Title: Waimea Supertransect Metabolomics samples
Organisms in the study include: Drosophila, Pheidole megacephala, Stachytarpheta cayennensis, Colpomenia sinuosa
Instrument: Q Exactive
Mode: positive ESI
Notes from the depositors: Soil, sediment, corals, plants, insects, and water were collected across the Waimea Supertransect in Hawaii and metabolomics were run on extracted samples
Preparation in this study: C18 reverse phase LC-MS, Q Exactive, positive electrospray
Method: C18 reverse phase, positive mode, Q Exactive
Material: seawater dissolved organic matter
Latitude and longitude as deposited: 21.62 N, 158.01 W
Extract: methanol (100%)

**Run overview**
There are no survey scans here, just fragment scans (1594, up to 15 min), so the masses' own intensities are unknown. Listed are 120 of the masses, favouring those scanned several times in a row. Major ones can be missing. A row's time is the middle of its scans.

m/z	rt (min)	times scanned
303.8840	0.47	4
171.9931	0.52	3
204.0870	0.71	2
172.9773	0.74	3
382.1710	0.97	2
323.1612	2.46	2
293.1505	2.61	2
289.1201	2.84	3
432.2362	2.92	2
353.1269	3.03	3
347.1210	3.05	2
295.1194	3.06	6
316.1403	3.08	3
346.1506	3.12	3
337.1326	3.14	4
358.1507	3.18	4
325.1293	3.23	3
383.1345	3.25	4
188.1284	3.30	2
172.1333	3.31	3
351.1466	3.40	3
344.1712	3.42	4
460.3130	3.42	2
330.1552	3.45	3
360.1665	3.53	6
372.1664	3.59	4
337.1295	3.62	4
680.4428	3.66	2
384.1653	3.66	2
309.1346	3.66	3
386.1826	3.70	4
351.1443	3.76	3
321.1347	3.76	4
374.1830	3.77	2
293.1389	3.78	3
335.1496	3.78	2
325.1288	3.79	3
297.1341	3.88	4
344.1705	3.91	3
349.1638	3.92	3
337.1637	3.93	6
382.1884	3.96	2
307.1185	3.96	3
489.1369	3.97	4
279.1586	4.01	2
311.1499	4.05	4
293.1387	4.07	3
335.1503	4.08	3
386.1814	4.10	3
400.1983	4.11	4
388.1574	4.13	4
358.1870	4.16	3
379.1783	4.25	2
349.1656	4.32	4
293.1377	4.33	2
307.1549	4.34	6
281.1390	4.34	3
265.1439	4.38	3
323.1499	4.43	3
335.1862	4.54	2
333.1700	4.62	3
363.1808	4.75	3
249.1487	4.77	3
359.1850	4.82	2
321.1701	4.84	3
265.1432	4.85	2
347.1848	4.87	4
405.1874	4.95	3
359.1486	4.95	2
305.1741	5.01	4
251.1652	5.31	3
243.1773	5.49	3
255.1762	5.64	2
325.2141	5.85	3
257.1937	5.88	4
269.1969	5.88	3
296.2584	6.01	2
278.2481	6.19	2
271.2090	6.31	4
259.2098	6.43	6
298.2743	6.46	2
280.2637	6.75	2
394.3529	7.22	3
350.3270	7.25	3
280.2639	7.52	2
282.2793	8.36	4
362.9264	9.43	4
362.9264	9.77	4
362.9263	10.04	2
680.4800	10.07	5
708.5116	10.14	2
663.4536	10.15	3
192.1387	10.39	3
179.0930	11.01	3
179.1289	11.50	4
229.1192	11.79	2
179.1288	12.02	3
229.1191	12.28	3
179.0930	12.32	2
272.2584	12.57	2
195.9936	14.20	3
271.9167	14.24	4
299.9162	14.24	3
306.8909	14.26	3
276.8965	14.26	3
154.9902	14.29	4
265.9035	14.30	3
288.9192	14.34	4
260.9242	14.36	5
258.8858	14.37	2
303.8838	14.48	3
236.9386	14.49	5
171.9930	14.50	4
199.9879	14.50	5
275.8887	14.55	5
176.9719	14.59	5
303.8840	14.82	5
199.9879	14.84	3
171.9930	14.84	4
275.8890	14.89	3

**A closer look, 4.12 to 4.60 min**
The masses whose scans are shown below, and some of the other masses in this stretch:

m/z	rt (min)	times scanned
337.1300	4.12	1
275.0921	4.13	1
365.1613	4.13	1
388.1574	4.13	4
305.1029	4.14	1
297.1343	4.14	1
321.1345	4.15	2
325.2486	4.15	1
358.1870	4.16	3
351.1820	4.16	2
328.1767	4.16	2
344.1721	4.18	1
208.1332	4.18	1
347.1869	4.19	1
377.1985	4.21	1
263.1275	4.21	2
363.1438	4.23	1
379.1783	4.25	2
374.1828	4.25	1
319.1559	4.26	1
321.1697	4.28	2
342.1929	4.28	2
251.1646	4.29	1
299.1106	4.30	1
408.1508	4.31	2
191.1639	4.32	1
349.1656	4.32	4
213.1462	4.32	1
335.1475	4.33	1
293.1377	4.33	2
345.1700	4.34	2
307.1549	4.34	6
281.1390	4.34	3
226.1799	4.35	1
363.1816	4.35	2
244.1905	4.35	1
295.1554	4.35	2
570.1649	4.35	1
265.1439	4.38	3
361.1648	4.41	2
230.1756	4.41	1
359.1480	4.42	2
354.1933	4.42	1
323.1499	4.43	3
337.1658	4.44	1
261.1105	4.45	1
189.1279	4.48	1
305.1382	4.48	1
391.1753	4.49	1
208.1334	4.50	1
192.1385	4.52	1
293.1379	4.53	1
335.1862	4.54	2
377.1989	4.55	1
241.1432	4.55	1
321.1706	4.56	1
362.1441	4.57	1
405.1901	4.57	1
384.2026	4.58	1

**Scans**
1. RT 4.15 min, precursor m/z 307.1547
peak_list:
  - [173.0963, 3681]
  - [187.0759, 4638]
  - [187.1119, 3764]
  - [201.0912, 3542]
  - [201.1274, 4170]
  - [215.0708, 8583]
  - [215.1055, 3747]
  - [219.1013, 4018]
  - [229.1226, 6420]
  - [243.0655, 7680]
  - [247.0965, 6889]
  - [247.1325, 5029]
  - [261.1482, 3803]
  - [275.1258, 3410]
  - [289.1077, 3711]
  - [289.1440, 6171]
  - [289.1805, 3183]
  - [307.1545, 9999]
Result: C17H23O5+; most likely C17H22O5 as [M+H]+. No structure assigned. Estimated probability 0.77.
Fragment ions: 173.0963 = C12H13O+; 187.0759 = C12H11O2+; 187.1119 = C13H15O+; 201.0912 = C13H13O2+; 201.1274 = C14H17O+; 219.1013 = C13H15O3+ loss of C4H8O2; 229.1226 = C15H17O2+ loss of C2H6O3; 247.0965 = C14H15O4+ loss of C3H8O; 247.1325 = C15H19O3+ loss of C2H4O2; 261.1482 = C16H21O3+ loss of CH2O2; 289.1440 = C17H21O4+ loss of H2O; 307.1545 = C17H23O5+ precursor

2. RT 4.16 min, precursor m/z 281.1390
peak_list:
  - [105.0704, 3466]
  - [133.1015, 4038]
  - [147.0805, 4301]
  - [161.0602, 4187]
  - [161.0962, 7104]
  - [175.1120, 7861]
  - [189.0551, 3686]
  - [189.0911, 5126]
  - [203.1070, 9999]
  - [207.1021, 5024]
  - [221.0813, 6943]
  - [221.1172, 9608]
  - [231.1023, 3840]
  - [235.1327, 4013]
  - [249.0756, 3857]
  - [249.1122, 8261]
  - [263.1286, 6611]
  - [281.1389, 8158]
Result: The ion is C15H21O5+. Estimated probability 1.00.
Fragment ions: 105.0704 = C8H9+; 133.1015 = C10H13+; 147.0805 = C10H11O+; 161.0602 = C10H9O2+; 161.0962 = C11H13O+; 175.1120 = C12H15O+; 189.0911 = C12H13O2+ loss of C3H8O3; 203.1070 = C13H15O2+ loss of C2H6O3; 207.1021 = C12H15O3+ loss of C3H6O2; 221.0813 = C12H13O4+ loss of C3H8O; 221.1172 = C13H17O3+ loss of C2H4O2; 231.1023 = C14H15O3+; 235.1327 = C14H19O3+ loss of CH2O2; 249.1122 = C14H17O4+ loss of CH4O; 263.1286 = C15H19O4+ loss of H2O; 281.1389 = C15H21O5+ precursor

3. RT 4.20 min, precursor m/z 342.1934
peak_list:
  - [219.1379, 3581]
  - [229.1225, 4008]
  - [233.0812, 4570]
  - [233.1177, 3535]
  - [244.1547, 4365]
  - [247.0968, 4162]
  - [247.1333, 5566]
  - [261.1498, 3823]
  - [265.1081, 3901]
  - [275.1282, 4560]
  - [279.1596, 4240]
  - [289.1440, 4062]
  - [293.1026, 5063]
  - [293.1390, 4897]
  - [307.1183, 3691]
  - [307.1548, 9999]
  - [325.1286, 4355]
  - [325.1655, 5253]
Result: The ion is C17H28NO6+. Estimated probability 1.00.
Fragment ions: 219.1379 = C14H19O2+; 229.1225 = C15H17O2+; 233.1177 = C14H17O3+; 244.1547 = C12H22NO4+ loss of C5H6O2; 247.0968 = C14H15O4+; 247.1333 = C15H19O3+; 261.1498 = C16H21O3+; 265.1081 = C14H17O5+; 275.1282 = C16H19O4+; 279.1596 = C16H23O4+ loss of CH5NO2; 289.1440 = C17H21O4+ loss of 2 H2O + NH3; 293.1390 = C16H21O5+; 307.1548 = C17H23O5+ loss of H2O + NH3; 325.1655 = C17H25O6+ loss of NH3

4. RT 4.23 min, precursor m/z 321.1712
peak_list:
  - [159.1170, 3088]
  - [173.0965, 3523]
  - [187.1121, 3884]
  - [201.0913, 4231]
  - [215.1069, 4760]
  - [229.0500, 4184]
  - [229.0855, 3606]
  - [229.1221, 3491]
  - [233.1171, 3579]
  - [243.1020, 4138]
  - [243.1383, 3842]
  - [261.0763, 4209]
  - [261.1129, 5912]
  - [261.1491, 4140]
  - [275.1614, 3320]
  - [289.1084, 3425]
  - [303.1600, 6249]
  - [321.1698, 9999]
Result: The ion is C18H25O5+. Estimated probability 0.99.
Fragment ions: 159.1170 = C12H15+; 173.0965 = C12H13O+; 187.1121 = C13H15O+; 201.0913 = C13H13O2+; 215.1069 = C14H15O2+; 229.1221 = C15H17O2+ loss of C3H8O3; 233.1171 = C14H17O3+ loss of C4H8O2; 243.1020 = C15H15O3+; 243.1383 = C16H19O2+ loss of C2H6O3; 261.1129 = C15H17O4+ loss of C3H8O; 261.1491 = C16H21O3+ loss of C2H4O2; 303.1600 = C18H23O4+ loss of H2O; 321.1698 = C18H25O5+ precursor

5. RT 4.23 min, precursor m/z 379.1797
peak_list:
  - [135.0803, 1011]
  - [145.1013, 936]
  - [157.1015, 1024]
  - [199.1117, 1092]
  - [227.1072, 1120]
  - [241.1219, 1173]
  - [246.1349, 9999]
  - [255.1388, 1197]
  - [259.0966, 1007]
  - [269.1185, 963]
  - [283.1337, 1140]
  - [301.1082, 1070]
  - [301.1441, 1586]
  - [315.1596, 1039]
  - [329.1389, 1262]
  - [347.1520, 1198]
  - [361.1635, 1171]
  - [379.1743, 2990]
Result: Probably not a sample metabolite as such: calcium adduct ion, CaC14H31N2O7+. Estimated probability 0.52.

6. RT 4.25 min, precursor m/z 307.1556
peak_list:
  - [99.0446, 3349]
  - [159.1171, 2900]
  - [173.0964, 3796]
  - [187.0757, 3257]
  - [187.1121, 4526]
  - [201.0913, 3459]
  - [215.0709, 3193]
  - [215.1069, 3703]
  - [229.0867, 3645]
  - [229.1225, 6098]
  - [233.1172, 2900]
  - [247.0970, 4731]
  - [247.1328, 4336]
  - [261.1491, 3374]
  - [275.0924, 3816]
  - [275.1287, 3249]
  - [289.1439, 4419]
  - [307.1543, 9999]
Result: The ion is C17H23O5+. Estimated probability 1.00.
Fragment ions: 99.0446 = C5H7O2+; 159.1171 = C12H15+; 173.0964 = C12H13O+; 187.0757 = C12H11O2+; 187.1121 = C13H15O+; 201.0913 = C13H13O2+; 215.1069 = C14H15O2+ loss of C3H8O3; 229.0867 = C14H13O3+; 229.1225 = C15H17O2+ loss of C2H6O3; 233.1172 = C14H17O3+ loss of C3H6O2; 247.0970 = C14H15O4+ loss of C3H8O; 247.1328 = C15H19O3+ loss of C2H4O2; 261.1491 = C16H21O3+ loss of CH2O2; 275.1287 = C16H19O4+ loss of CH4O; 289.1439 = C17H21O4+ loss of H2O; 307.1543 = C17H23O5+ precursor

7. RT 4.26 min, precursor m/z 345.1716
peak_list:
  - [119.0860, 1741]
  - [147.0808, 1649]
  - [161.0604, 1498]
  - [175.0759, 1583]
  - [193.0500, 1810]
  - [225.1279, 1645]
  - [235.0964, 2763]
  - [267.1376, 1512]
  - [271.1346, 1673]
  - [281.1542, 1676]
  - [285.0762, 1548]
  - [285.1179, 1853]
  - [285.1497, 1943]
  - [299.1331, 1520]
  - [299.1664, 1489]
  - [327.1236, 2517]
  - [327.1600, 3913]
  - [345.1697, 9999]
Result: C20H25O5+; most likely C20H24O5 as [M+H]+. No structure assigned. Estimated probability 0.74.
Fragment ions: 119.0860 = C9H11+; 147.0808 = C10H11O+; 161.0604 = C10H9O2+; 175.0759 = C11H11O2+; 193.0500 = C10H9O4+; 225.1279 = C16H17O+; 235.0964 = C13H15O4+; 267.1376 = C18H19O2+ loss of C2H6O3; 271.1346 = C17H19O3+ loss of C3H6O2; 281.1542 = C19H21O2+ loss of CH2O2 + H2O; 285.1497 = C18H21O3+ loss of C2H4O2; 299.1664 = C19H23O3+ loss of CH2O2; 327.1600 = C20H23O4+ loss of H2O; 345.1697 = C20H25O5+ precursor

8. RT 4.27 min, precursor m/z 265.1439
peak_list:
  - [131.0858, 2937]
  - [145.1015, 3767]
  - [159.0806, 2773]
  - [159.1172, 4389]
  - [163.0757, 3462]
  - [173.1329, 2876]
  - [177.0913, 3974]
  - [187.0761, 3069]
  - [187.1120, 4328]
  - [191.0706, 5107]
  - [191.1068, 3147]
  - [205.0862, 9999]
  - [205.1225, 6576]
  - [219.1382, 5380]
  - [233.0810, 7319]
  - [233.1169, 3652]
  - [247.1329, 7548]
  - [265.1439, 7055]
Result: C15H21O4+; most likely C15H20O4 as [M+H]+. No structure assigned. Estimated probability 0.84.
Fragment ions: 131.0858 = C10H11+; 145.1015 = C11H13+; 159.0806 = C11H11O+; 159.1172 = C12H15+; 163.0757 = C10H11O2+; 173.1329 = C13H17+ loss of C2H4O4; 177.0913 = C11H13O2+ loss of C4H8O2; 187.0761 = C12H11O2+; 187.1120 = C13H15O+ loss of C2H6O3; 191.0706 = C11H11O3+ loss of C4H10O; 191.1068 = C12H15O2+ loss of C3H6O2; 205.0862 = C12H13O3+ loss of C3H8O; 205.1225 = C13H17O2+ loss of C2H4O2; 219.1382 = C14H19O2+ loss of CH2O2; 233.1169 = C14H17O3+ loss of CH4O; 247.1329 = C15H19O3+ loss of H2O; 265.1439 = C15H21O4+ precursor
Structure candidates for C15H20O4 [M+H]+, most likely first: CC(C(=O)O)=C1CCC2(C)CCC(=O)C(C)C2C1=O (0.20); something else (0.80)

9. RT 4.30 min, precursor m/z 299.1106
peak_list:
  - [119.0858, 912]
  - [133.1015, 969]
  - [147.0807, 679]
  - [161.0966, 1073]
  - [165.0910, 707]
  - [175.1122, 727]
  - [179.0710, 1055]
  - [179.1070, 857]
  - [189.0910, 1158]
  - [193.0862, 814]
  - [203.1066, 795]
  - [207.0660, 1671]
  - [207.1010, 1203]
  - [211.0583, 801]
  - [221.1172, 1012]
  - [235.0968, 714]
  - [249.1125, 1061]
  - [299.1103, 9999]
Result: Likely Triethyl citrate, CCOC(=O)CC(O)(CC(=O)OCC)C(=O)OCC (C12H20O7, [M+Na]+). Estimated probability 0.85. Class: Carboxylic acids and derivatives. Another ion of the same compound would help confirm this.
Fragment ions: 119.0858 = C9H11+; 133.1015 = C10H13+; 147.0807 = C10H11O+; 161.0966 = C11H13O+; 165.0910 = C10H13O2+; 179.0710 = C10H11O3+; 179.1070 = C11H15O2+; 193.0862 = C11H13O3+; 203.1066 = C11H16NaO2+ loss of CH4O5; 207.0660 = C11H11O4+; 211.0583 = C8H12NaO5+ loss of C4H8O2; 221.1172 = C11H18NaO3+ loss of CH2O4; 235.0968 = C11H16NaO4+ loss of CH2O2 + H2O; 299.1103 = C12H20NaO7+ precursor

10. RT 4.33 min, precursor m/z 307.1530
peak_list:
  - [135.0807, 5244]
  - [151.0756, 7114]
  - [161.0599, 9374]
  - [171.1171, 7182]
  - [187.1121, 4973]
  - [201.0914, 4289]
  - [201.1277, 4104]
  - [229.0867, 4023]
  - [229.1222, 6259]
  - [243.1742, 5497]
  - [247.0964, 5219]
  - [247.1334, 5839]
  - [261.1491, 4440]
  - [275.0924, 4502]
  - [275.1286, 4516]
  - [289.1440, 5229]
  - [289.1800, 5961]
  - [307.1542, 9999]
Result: C17H23O5+; most likely C17H22O5 as [M+H]+. No structure assigned. Estimated probability 0.77.
Fragment ions: 135.0807 = C9H11O+; 151.0756 = C9H11O2+; 161.0599 = C10H9O2+; 171.1171 = C13H15+; 187.1121 = C13H15O+; 201.0914 = C13H13O2+; 201.1277 = C14H17O+; 229.0867 = C14H13O3+; 229.1222 = C15H17O2+ loss of C2H6O3; 247.0964 = C14H15O4+ loss of C3H8O; 247.1334 = C15H19O3+ loss of C2H4O2; 261.1491 = C16H21O3+ loss of CH2O2; 275.1286 = C16H19O4+ loss of CH4O; 289.1440 = C17H21O4+ loss of H2O; 307.1542 = C17H23O5+ precursor

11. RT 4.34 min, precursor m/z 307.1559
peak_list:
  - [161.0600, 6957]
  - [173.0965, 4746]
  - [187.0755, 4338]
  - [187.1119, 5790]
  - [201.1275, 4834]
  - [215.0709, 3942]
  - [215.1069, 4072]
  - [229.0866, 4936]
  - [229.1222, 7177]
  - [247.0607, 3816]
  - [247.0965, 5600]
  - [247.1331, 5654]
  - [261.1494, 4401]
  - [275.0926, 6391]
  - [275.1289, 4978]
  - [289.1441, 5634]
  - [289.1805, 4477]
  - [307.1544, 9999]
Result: The ion is C17H23O5+. Estimated probability 0.99.
Fragment ions: 161.0600 = C10H9O2+; 173.0965 = C12H13O+; 187.0755 = C12H11O2+; 187.1119 = C13H15O+; 201.1275 = C14H17O+; 215.1069 = C14H15O2+ loss of C3H8O3; 229.0866 = C14H13O3+; 229.1222 = C15H17O2+ loss of C2H6O3; 247.0965 = C14H15O4+ loss of C3H8O; 247.1331 = C15H19O3+ loss of C2H4O2; 261.1494 = C16H21O3+ loss of CH2O2; 275.1289 = C16H19O4+ loss of CH4O; 289.1441 = C17H21O4+ loss of H2O; 307.1544 = C17H23O5+ precursor

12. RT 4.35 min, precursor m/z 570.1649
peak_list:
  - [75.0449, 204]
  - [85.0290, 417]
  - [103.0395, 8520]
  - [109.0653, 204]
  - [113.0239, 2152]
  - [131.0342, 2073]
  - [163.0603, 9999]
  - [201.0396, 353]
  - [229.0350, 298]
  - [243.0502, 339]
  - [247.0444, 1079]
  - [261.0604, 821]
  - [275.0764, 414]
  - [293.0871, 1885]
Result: C21H32NO17+; most likely C21H28O17 as [M+NH4]+. No structure assigned. Estimated probability 0.86. Class: Carboxylic acids and derivatives.
Fragment ions: 85.0290 = C4H5O2+; 103.0395 = C4H7O3+; 113.0239 = C5H5O3+; 131.0342 = C5H7O4+; 163.0603 = C6H11O5+; 247.0444 = C9H11O8+; 261.0604 = C10H13O8+; 275.0764 = C11H15O8+; 293.0871 = C11H17O9+

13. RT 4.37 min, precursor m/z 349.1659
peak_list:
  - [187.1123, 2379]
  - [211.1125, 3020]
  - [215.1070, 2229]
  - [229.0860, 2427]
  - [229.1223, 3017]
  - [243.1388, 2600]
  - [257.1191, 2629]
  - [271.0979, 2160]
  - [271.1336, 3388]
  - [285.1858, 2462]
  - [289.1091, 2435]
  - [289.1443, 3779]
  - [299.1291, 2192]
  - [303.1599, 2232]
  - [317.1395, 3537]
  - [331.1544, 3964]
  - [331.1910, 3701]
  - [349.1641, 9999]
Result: The ion is C19H25O6+. Estimated probability 1.00.
Fragment ions: 187.1123 = C13H15O+; 211.1125 = C15H15O+; 215.1070 = C14H15O2+; 229.0860 = C14H13O3+; 229.1223 = C15H17O2+; 243.1388 = C16H19O2+; 257.1191 = C16H17O3+ loss of C3H8O3; 271.0979 = C16H15O4+; 271.1336 = C17H19O3+ loss of C2H6O3; 289.1091 = C16H17O5+ loss of C3H8O; 289.1443 = C17H21O4+ loss of C2H4O2; 299.1291 = C18H19O4+; 303.1599 = C18H23O4+ loss of CH2O2; 317.1395 = C18H21O5+ loss of CH4O; 331.1544 = C19H23O5+ loss of H2O; 349.1641 = C19H25O6+ precursor

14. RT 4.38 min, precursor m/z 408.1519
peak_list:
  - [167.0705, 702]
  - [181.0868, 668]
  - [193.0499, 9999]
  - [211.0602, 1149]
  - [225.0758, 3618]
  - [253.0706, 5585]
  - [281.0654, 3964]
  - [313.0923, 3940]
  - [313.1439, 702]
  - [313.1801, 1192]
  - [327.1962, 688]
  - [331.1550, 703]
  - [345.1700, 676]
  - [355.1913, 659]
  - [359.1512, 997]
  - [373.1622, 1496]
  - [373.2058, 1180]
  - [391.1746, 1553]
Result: Best ion formula, uncertain: C16H26NO11+. Estimated probability 0.60.
Fragment ions: 167.0705 = C9H11O3+; 181.0868 = C10H13O3+; 193.0499 = C10H9O4+; 211.0602 = C10H11O5+; 225.0758 = C11H13O5+; 281.0654 = C13H13O7+; 313.0923 = C14H17O8+

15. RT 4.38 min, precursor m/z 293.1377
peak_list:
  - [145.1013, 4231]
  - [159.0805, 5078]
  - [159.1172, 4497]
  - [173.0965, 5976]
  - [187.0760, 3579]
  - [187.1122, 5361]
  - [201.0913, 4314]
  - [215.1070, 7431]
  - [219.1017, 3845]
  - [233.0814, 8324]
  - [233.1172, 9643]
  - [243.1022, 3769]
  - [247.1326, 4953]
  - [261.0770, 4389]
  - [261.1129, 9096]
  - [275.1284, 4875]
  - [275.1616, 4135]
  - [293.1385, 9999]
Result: The ion is C16H21O5+. Estimated probability 1.00.
Fragment ions: 145.1013 = C11H13+; 159.0805 = C11H11O+; 159.1172 = C12H15+; 173.0965 = C12H13O+; 187.0760 = C12H11O2+; 187.1122 = C13H15O+; 201.0913 = C13H13O2+ loss of C3H8O3; 215.1070 = C14H15O2+ loss of C2H6O3; 219.1017 = C13H15O3+ loss of C3H6O2; 233.0814 = C13H13O4+ loss of C3H8O; 233.1172 = C14H17O3+ loss of C2H4O2; 243.1022 = C15H15O3+; 247.1326 = C15H19O3+ loss of CH2O2; 261.1129 = C15H17O4+ loss of CH4O; 275.1284 = C16H19O4+ loss of H2O; 293.1385 = C16H21O5+ precursor

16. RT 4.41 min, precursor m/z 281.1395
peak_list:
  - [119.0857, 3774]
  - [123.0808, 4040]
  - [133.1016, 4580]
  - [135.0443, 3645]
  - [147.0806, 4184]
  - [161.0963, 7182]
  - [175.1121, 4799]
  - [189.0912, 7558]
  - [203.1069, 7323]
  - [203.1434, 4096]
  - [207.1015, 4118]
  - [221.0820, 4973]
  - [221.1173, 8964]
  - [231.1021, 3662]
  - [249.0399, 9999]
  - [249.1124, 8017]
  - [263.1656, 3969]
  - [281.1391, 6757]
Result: The ion is C15H21O5+. Estimated probability 0.93.
Fragment ions: 119.0857 = C9H11+; 123.0808 = C8H11O+; 133.1016 = C10H13+; 135.0443 = C8H7O2+; 147.0806 = C10H11O+; 161.0963 = C11H13O+; 175.1121 = C12H15O+; 189.0912 = C12H13O2+ loss of C3H8O3; 203.1069 = C13H15O2+ loss of C2H6O3; 203.1434 = C14H19O+ loss of CH2O4; 207.1015 = C12H15O3+ loss of C3H6O2; 221.0820 = C12H13O4+ loss of C3H8O; 221.1173 = C13H17O3+ loss of C2H4O2; 231.1021 = C14H15O3+; 249.1124 = C14H17O4+ loss of CH4O; 281.1391 = C15H21O5+ precursor

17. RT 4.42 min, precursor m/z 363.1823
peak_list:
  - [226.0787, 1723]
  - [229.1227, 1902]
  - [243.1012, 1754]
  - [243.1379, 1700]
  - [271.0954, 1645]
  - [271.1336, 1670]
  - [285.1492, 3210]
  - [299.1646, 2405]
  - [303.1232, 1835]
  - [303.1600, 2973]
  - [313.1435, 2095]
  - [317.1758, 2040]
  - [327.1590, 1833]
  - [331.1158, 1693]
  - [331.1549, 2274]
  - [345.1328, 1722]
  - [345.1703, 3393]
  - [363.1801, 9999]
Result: C20H27O6+; most likely C20H26O6 as [M+H]+. No structure assigned. Estimated probability 0.77.
Fragment ions: 229.1227 = C15H17O2+; 243.1012 = C15H15O3+; 243.1379 = C16H19O2+; 271.1336 = C17H19O3+ loss of C3H8O3; 285.1492 = C18H21O3+ loss of C2H6O3; 299.1646 = C19H23O3+ loss of CH2O2 + H2O; 303.1232 = C17H19O5+ loss of C3H8O; 303.1600 = C18H23O4+ loss of C2H4O2; 313.1435 = C19H21O4+; 317.1758 = C19H25O4+ loss of CH2O2; 327.1590 = C20H23O4+ loss of 2 H2O; 331.1549 = C19H23O5+ loss of CH4O; 345.1703 = C20H25O5+ loss of H2O; 363.1801 = C20H27O6+ precursor

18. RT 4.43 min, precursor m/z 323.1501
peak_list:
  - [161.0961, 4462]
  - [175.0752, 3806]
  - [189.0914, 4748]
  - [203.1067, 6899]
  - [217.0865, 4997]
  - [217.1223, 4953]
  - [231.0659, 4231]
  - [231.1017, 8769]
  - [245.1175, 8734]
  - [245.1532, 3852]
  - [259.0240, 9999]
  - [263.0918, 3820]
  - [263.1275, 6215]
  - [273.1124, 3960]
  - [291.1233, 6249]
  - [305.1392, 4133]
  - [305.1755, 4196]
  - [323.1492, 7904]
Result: C17H23O6+; most likely C17H22O6 as [M+H]+. No structure assigned. Estimated probability 0.85.
Fragment ions: 161.0961 = C11H13O+; 175.0752 = C11H11O2+; 189.0914 = C12H13O2+; 203.1067 = C13H15O2+; 217.0865 = C13H13O3+; 217.1223 = C14H17O2+; 231.1017 = C14H15O3+ loss of C3H8O3; 245.1175 = C15H17O3+ loss of C2H6O3; 245.1532 = C16H21O2+ loss of CH2O4; 263.0918 = C14H15O5+ loss of C3H8O; 263.1275 = C15H19O4+ loss of C2H4O2; 273.1124 = C16H17O4+; 291.1233 = C16H19O5+ loss of CH4O; 305.1392 = C17H21O5+ loss of H2O; 323.1492 = C17H23O6+ precursor

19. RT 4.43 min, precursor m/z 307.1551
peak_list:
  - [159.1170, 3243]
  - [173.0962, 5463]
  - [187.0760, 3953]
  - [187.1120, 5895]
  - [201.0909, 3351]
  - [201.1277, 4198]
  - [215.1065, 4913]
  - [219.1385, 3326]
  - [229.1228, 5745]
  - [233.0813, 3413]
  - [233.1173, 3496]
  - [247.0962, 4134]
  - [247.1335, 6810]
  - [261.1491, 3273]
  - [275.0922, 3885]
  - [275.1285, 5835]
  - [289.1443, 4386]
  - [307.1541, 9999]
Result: The ion is C17H23O5+. Estimated probability 1.00.
Fragment ions: 159.1170 = C12H15+; 173.0962 = C12H13O+; 187.0760 = C12H11O2+; 187.1120 = C13H15O+; 201.0909 = C13H13O2+; 201.1277 = C14H17O+; 215.1065 = C14H15O2+ loss of C3H8O3; 219.1385 = C14H19O2+ loss of C3H4O3; 229.1228 = C15H17O2+ loss of C2H6O3; 233.0813 = C13H13O4+ loss of C4H10O; 233.1173 = C14H17O3+ loss of C3H6O2; 247.0962 = C14H15O4+ loss of C3H8O; 247.1335 = C15H19O3+ loss of C2H4O2; 261.1491 = C16H21O3+ loss of CH2O2; 275.1285 = C16H19O4+ loss of CH4O; 289.1443 = C17H21O4+ loss of H2O; 307.1541 = C17H23O5+ precursor

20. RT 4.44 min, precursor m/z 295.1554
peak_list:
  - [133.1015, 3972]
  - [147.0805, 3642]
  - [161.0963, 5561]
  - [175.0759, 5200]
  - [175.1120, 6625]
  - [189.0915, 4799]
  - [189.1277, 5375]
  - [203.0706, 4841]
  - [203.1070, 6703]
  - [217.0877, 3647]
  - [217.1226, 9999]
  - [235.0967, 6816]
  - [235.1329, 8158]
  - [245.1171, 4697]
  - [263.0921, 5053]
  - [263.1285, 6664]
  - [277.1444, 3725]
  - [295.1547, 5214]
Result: C16H23O5+; most likely C16H22O5 as [M+H]+. No structure assigned. Estimated probability 0.87.
Fragment ions: 133.1015 = C10H13+; 147.0805 = C10H11O+; 161.0963 = C11H13O+; 175.0759 = C11H11O2+; 175.1120 = C12H15O+; 189.0915 = C12H13O2+; 189.1277 = C13H17O+; 203.1070 = C13H15O2+ loss of C3H8O3; 217.0877 = C13H13O3+; 217.1226 = C14H17O2+ loss of C2H6O3; 235.0967 = C13H15O4+ loss of C3H8O; 235.1329 = C14H19O3+ loss of C2H4O2; 245.1171 = C15H17O3+; 263.1285 = C15H19O4+ loss of CH4O; 277.1444 = C16H21O4+ loss of H2O; 295.1547 = C16H23O5+ precursor

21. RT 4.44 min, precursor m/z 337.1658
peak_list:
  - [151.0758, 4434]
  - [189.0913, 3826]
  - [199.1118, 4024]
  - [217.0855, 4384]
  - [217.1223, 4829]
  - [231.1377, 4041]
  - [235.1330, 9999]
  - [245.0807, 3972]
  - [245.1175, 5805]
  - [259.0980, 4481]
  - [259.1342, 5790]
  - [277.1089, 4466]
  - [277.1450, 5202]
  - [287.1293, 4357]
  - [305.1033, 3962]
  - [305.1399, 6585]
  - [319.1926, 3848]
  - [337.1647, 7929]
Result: The ion is C18H25O6+. Estimated probability 1.00.
Fragment ions: 151.0758 = C9H11O2+; 189.0913 = C12H13O2+; 199.1118 = C14H15O+; 217.0855 = C13H13O3+; 217.1223 = C14H17O2+; 231.1377 = C15H19O2+; 235.1330 = C14H19O3+; 245.1175 = C15H17O3+ loss of C3H8O3; 259.0980 = C15H15O4+; 259.1342 = C16H19O3+ loss of C2H6O3; 277.1089 = C15H17O5+ loss of C3H8O; 277.1450 = C16H21O4+ loss of C2H4O2; 287.1293 = C17H19O4+; 305.1399 = C17H21O5+ loss of CH4O; 337.1647 = C18H25O6+ precursor

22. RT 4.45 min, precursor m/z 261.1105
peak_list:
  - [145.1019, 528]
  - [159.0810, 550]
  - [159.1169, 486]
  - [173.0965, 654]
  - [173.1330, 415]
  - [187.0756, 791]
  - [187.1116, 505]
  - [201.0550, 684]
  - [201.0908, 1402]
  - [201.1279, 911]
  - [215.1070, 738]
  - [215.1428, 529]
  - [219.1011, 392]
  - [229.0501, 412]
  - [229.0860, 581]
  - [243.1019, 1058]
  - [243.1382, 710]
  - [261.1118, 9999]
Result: Best ion formula, uncertain: C15H17O4+. This scan alone may not settle the call. Estimated probability 0.88.
Fragment ions: 145.1019 = C11H13+; 159.0810 = C11H11O+; 159.1169 = C12H15+; 173.0965 = C12H13O+ loss of C3H4O3; 173.1330 = C13H17+ loss of C2O4; 187.0756 = C12H11O2+ loss of C3H6O2; 187.1116 = C13H15O+ loss of C2H2O3; 201.0550 = C12H9O3+ loss of C3H8O; 201.0908 = C13H13O2+ loss of C2H4O2; 215.1070 = C14H15O2+ loss of CH2O2; 219.1011 = C13H15O3+ loss of C2H2O; 229.0860 = C14H13O3+ loss of CH4O; 243.1019 = C15H15O3+ loss of H2O; 261.1118 = C15H17O4+ precursor

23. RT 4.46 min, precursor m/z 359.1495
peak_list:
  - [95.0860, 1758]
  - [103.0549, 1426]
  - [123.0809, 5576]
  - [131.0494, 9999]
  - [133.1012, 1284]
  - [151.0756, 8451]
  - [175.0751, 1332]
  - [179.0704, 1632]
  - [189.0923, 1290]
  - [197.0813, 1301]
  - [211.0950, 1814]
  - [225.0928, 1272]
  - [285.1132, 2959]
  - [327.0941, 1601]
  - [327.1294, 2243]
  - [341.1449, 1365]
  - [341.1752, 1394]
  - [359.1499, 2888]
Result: The ion is C20H23O6+. Estimated probability 1.00.
Fragment ions: 95.0860 = C7H11+; 103.0549 = C8H7+; 123.0809 = C8H11O+; 131.0494 = C9H7O+; 133.1012 = C10H13+; 151.0756 = C9H11O2+; 175.0751 = C11H11O2+; 179.0704 = C10H11O3+; 189.0923 = C12H13O2+; 197.0813 = C10H13O4+; 225.0928 = C15H13O2+; 285.1132 = C17H17O4+ loss of C3H6O2; 359.1499 = C20H23O6+ precursor

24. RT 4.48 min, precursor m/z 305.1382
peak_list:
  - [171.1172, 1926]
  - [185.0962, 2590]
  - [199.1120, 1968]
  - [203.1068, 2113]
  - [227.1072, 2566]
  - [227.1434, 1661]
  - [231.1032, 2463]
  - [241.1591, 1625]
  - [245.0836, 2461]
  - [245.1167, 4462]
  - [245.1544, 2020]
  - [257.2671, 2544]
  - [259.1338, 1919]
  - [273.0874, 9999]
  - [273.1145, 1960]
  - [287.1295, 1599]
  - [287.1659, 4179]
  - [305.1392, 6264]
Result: Comes out with scan 18, and together they fit one molecule, C17H22O6, as [M+H]+ there and [M+H-H2O]+ here. That would make the ion C17H21O5+.
Fragment ions: 171.1172 = C13H15+; 185.0962 = C13H13O+; 199.1120 = C14H15O+; 203.1068 = C13H15O2+; 227.1072 = C15H15O2+ loss of C2H6O3; 227.1434 = C16H19O+ loss of CH2O4; 231.1032 = C14H15O3+ loss of C3H6O2; 245.0836 = C14H13O4+ loss of C3H8O; 245.1167 = C15H17O3+ loss of C2H4O2; 259.1338 = C16H19O3+ loss of CH2O2; 273.1145 = C16H17O4+ loss of CH4O; 287.1295 = C17H19O4+ loss of H2O; 305.1392 = C17H21O5+ precursor

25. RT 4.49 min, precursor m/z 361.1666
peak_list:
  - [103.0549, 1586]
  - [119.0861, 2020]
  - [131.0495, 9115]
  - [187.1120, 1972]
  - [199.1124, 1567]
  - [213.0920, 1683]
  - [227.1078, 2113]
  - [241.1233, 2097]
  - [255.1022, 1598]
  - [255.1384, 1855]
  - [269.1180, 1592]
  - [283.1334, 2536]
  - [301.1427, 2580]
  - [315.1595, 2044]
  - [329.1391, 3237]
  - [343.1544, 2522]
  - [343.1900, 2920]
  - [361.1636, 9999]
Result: C20H25O6+; most likely C20H24O6 as [M+H]+. No structure assigned. Estimated probability 0.72.
Fragment ions: 103.0549 = C8H7+; 119.0861 = C9H11+; 131.0495 = C9H7O+; 187.1120 = C13H15O+; 199.1124 = C14H15O+; 213.0920 = C14H13O2+; 227.1078 = C15H15O2+; 241.1233 = C16H17O2+; 255.1022 = C16H15O3+; 255.1384 = C17H19O2+; 269.1180 = C17H17O3+ loss of C3H8O3; 283.1334 = C18H19O3+ loss of C2H6O3; 301.1427 = C18H21O4+ loss of C2H4O2; 315.1595 = C19H23O4+ loss of CH2O2; 329.1391 = C19H21O5+ loss of CH4O; 343.1544 = C20H23O5+ loss of H2O; 361.1636 = C20H25O6+ precursor

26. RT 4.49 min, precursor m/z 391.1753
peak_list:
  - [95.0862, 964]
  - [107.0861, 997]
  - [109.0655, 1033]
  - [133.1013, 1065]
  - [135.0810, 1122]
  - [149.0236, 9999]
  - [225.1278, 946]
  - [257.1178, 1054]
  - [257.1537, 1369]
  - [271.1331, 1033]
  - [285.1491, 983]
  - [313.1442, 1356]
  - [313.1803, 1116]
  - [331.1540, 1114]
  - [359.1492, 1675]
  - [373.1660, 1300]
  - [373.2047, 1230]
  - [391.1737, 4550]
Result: C21H27O7+; most likely C21H26O7 as [M+H]+. No structure assigned. Estimated probability 0.74.
Fragment ions: 95.0862 = C7H11+; 107.0861 = C8H11+; 109.0655 = C7H9O+; 133.1013 = C10H13+; 135.0810 = C9H11O+; 149.0236 = C8H5O3+; 225.1278 = C16H17O+; 257.1178 = C16H17O3+; 257.1537 = C17H21O2+; 271.1331 = C17H19O3+; 285.1491 = C18H21O3+; 313.1442 = C19H21O4+ loss of C2H6O3; 313.1803 = C20H25O3+ loss of CH2O4; 331.1540 = C19H23O5+ loss of C2H4O2; 359.1492 = C20H23O6+ loss of CH4O; 373.1660 = C21H25O6+ loss of H2O; 391.1737 = C21H27O7+ precursor

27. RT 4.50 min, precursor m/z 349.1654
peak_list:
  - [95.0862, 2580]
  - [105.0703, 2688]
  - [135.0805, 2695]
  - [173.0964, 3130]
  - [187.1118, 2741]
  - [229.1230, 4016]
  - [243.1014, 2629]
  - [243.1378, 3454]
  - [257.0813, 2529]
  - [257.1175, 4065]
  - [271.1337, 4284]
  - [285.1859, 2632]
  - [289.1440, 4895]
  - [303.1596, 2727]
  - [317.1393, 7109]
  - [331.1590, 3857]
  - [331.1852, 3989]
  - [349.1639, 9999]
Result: The ion is C19H25O6+. Estimated probability 1.00.
Fragment ions: 95.0862 = C7H11+; 105.0703 = C8H9+; 135.0805 = C9H11O+; 173.0964 = C12H13O+; 187.1118 = C13H15O+; 229.1230 = C15H17O2+; 243.1014 = C15H15O3+; 243.1378 = C16H19O2+; 257.1175 = C16H17O3+ loss of C3H8O3; 271.1337 = C17H19O3+ loss of C2H6O3; 289.1440 = C17H21O4+ loss of C2H4O2; 303.1596 = C18H23O4+ loss of CH2O2; 317.1393 = C18H21O5+ loss of CH4O; 349.1639 = C19H25O6+ precursor

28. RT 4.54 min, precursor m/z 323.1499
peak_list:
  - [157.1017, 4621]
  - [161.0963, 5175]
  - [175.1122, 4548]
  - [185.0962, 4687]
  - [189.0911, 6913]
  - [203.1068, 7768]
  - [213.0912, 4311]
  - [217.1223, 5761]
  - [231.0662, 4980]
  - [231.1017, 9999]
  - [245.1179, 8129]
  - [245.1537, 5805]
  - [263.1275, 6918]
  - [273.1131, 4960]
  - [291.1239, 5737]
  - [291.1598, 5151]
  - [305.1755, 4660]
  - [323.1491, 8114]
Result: C17H23O6+; most likely C17H22O6 as [M+H]+. No structure assigned. Estimated probability 0.86.
Fragment ions: 157.1017 = C12H13+; 161.0963 = C11H13O+; 175.1122 = C12H15O+; 185.0962 = C13H13O+; 189.0911 = C12H13O2+; 203.1068 = C13H15O2+; 213.0912 = C14H13O2+; 217.1223 = C14H17O2+; 231.1017 = C14H15O3+ loss of C3H8O3; 245.1179 = C15H17O3+ loss of C2H6O3; 245.1537 = C16H21O2+ loss of CH2O4; 263.1275 = C15H19O4+ loss of C2H4O2; 273.1131 = C16H17O4+; 291.1239 = C16H19O5+ loss of CH4O; 323.1491 = C17H23O6+ precursor

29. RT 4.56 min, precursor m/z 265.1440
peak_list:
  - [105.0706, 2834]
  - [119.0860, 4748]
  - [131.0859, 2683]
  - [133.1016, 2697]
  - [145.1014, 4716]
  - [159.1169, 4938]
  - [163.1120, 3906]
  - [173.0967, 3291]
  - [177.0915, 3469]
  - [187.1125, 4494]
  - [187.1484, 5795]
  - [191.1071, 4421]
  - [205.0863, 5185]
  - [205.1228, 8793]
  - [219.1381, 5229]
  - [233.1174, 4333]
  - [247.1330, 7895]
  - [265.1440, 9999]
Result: The ion is C15H21O4+. Estimated probability 1.00.
Fragment ions: 105.0706 = C8H9+; 119.0860 = C9H11+; 131.0859 = C10H11+; 133.1016 = C10H13+; 145.1014 = C11H13+; 159.1169 = C12H15+; 163.1120 = C11H15O+; 173.0967 = C12H13O+ loss of C3H8O3; 177.0915 = C11H13O2+ loss of C4H8O2; 187.1125 = C13H15O+ loss of C2H6O3; 187.1484 = C14H19+ loss of CH2O4; 191.1071 = C12H15O2+ loss of C3H6O2; 205.0863 = C12H13O3+ loss of C3H8O; 205.1228 = C13H17O2+ loss of C2H4O2; 219.1381 = C14H19O2+ loss of CH2O2; 233.1174 = C14H17O3+ loss of CH4O; 247.1330 = C15H19O3+ loss of H2O; 265.1440 = C15H21O4+ precursor

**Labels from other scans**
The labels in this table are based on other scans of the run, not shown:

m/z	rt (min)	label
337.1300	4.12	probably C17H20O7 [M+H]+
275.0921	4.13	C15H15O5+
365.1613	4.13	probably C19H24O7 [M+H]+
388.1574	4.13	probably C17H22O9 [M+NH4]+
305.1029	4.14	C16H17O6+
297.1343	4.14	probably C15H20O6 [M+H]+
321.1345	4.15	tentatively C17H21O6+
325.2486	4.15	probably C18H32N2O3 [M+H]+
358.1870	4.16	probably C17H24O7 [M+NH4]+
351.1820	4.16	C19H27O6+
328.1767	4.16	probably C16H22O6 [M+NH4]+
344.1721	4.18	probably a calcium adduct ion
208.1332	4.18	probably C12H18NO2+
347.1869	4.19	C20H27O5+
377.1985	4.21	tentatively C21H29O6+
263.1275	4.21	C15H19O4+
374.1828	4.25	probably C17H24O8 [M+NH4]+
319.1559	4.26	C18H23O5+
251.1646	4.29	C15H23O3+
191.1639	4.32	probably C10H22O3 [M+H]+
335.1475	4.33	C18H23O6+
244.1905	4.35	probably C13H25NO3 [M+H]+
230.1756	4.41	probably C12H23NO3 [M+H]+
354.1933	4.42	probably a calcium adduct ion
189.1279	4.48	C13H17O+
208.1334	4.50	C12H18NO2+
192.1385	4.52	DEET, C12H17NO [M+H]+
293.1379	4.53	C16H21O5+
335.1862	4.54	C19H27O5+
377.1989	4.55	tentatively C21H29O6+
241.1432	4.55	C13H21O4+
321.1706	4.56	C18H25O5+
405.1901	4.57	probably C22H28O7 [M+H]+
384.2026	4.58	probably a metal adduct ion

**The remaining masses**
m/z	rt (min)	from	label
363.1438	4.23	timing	probably [M+Na]+ of the molecule that gives 358.1870 (C17H24O7)
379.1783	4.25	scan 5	probably a calcium adduct ion
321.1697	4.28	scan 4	C18H25O5+
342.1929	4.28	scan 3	C17H28NO6+
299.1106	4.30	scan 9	likely Triethyl citrate, C12H20O7 [M+Na]+, usually a lab contaminant
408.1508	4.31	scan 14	tentatively C16H26NO11+
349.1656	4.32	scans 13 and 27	C19H25O6+
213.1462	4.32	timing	probably [M+Na]+ of the molecule that gives 191.1639 (C10H22O3)
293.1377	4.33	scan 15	C16H21O5+
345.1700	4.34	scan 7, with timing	probably [M+H-H2O]+ of the molecule that gives 363.1816 (C20H26O6)
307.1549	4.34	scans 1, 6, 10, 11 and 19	probably C17H22O5 [M+H]+
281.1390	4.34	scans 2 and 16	C15H21O5+
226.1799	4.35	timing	probably [M+H-H2O]+ of the molecule that gives 244.1905 (C13H25NO3)
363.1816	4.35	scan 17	probably C20H26O6 [M+H]+
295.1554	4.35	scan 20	probably C16H22O5 [M+H]+
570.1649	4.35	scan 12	probably C21H28O17 [M+NH4]+
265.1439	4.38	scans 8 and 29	probably C15H20O4 [M+H]+
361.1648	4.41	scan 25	probably C20H24O6 [M+H]+
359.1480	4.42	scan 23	C20H23O6+
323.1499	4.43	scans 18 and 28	probably C17H22O6 [M+H]+
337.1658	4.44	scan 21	C18H25O6+
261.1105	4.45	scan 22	tentatively C15H17O4+
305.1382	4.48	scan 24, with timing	probably [M+H-H2O]+ of the molecule that gives 323.1499 (C17H22O6)
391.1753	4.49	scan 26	probably C21H26O7 [M+H]+
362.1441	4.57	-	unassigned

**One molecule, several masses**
- At 4.16 min, 2 masses probably come from one molecule, C17H24O7: 358.1870 [M+NH4]+ and 363.1438 [M+Na]+.
- At 4.32 min, 2 masses probably come from one molecule, C10H22O3: 191.1639 [M+H]+ and 213.1462 [M+Na]+.
- At 4.35 min, 2 masses probably come from one molecule, C20H26O6: 363.1816 [M+H]+ and 345.1700 [M+H-H2O]+.
- At 4.35 min, 2 masses probably come from one molecule, C13H25NO3: 244.1905 [M+H]+ and 226.1799 [M+H-H2O]+.
- At 4.43 min, 2 masses probably come from one molecule, C17H22O6: 323.1499 [M+H]+ and 305.1382 [M+H-H2O]+.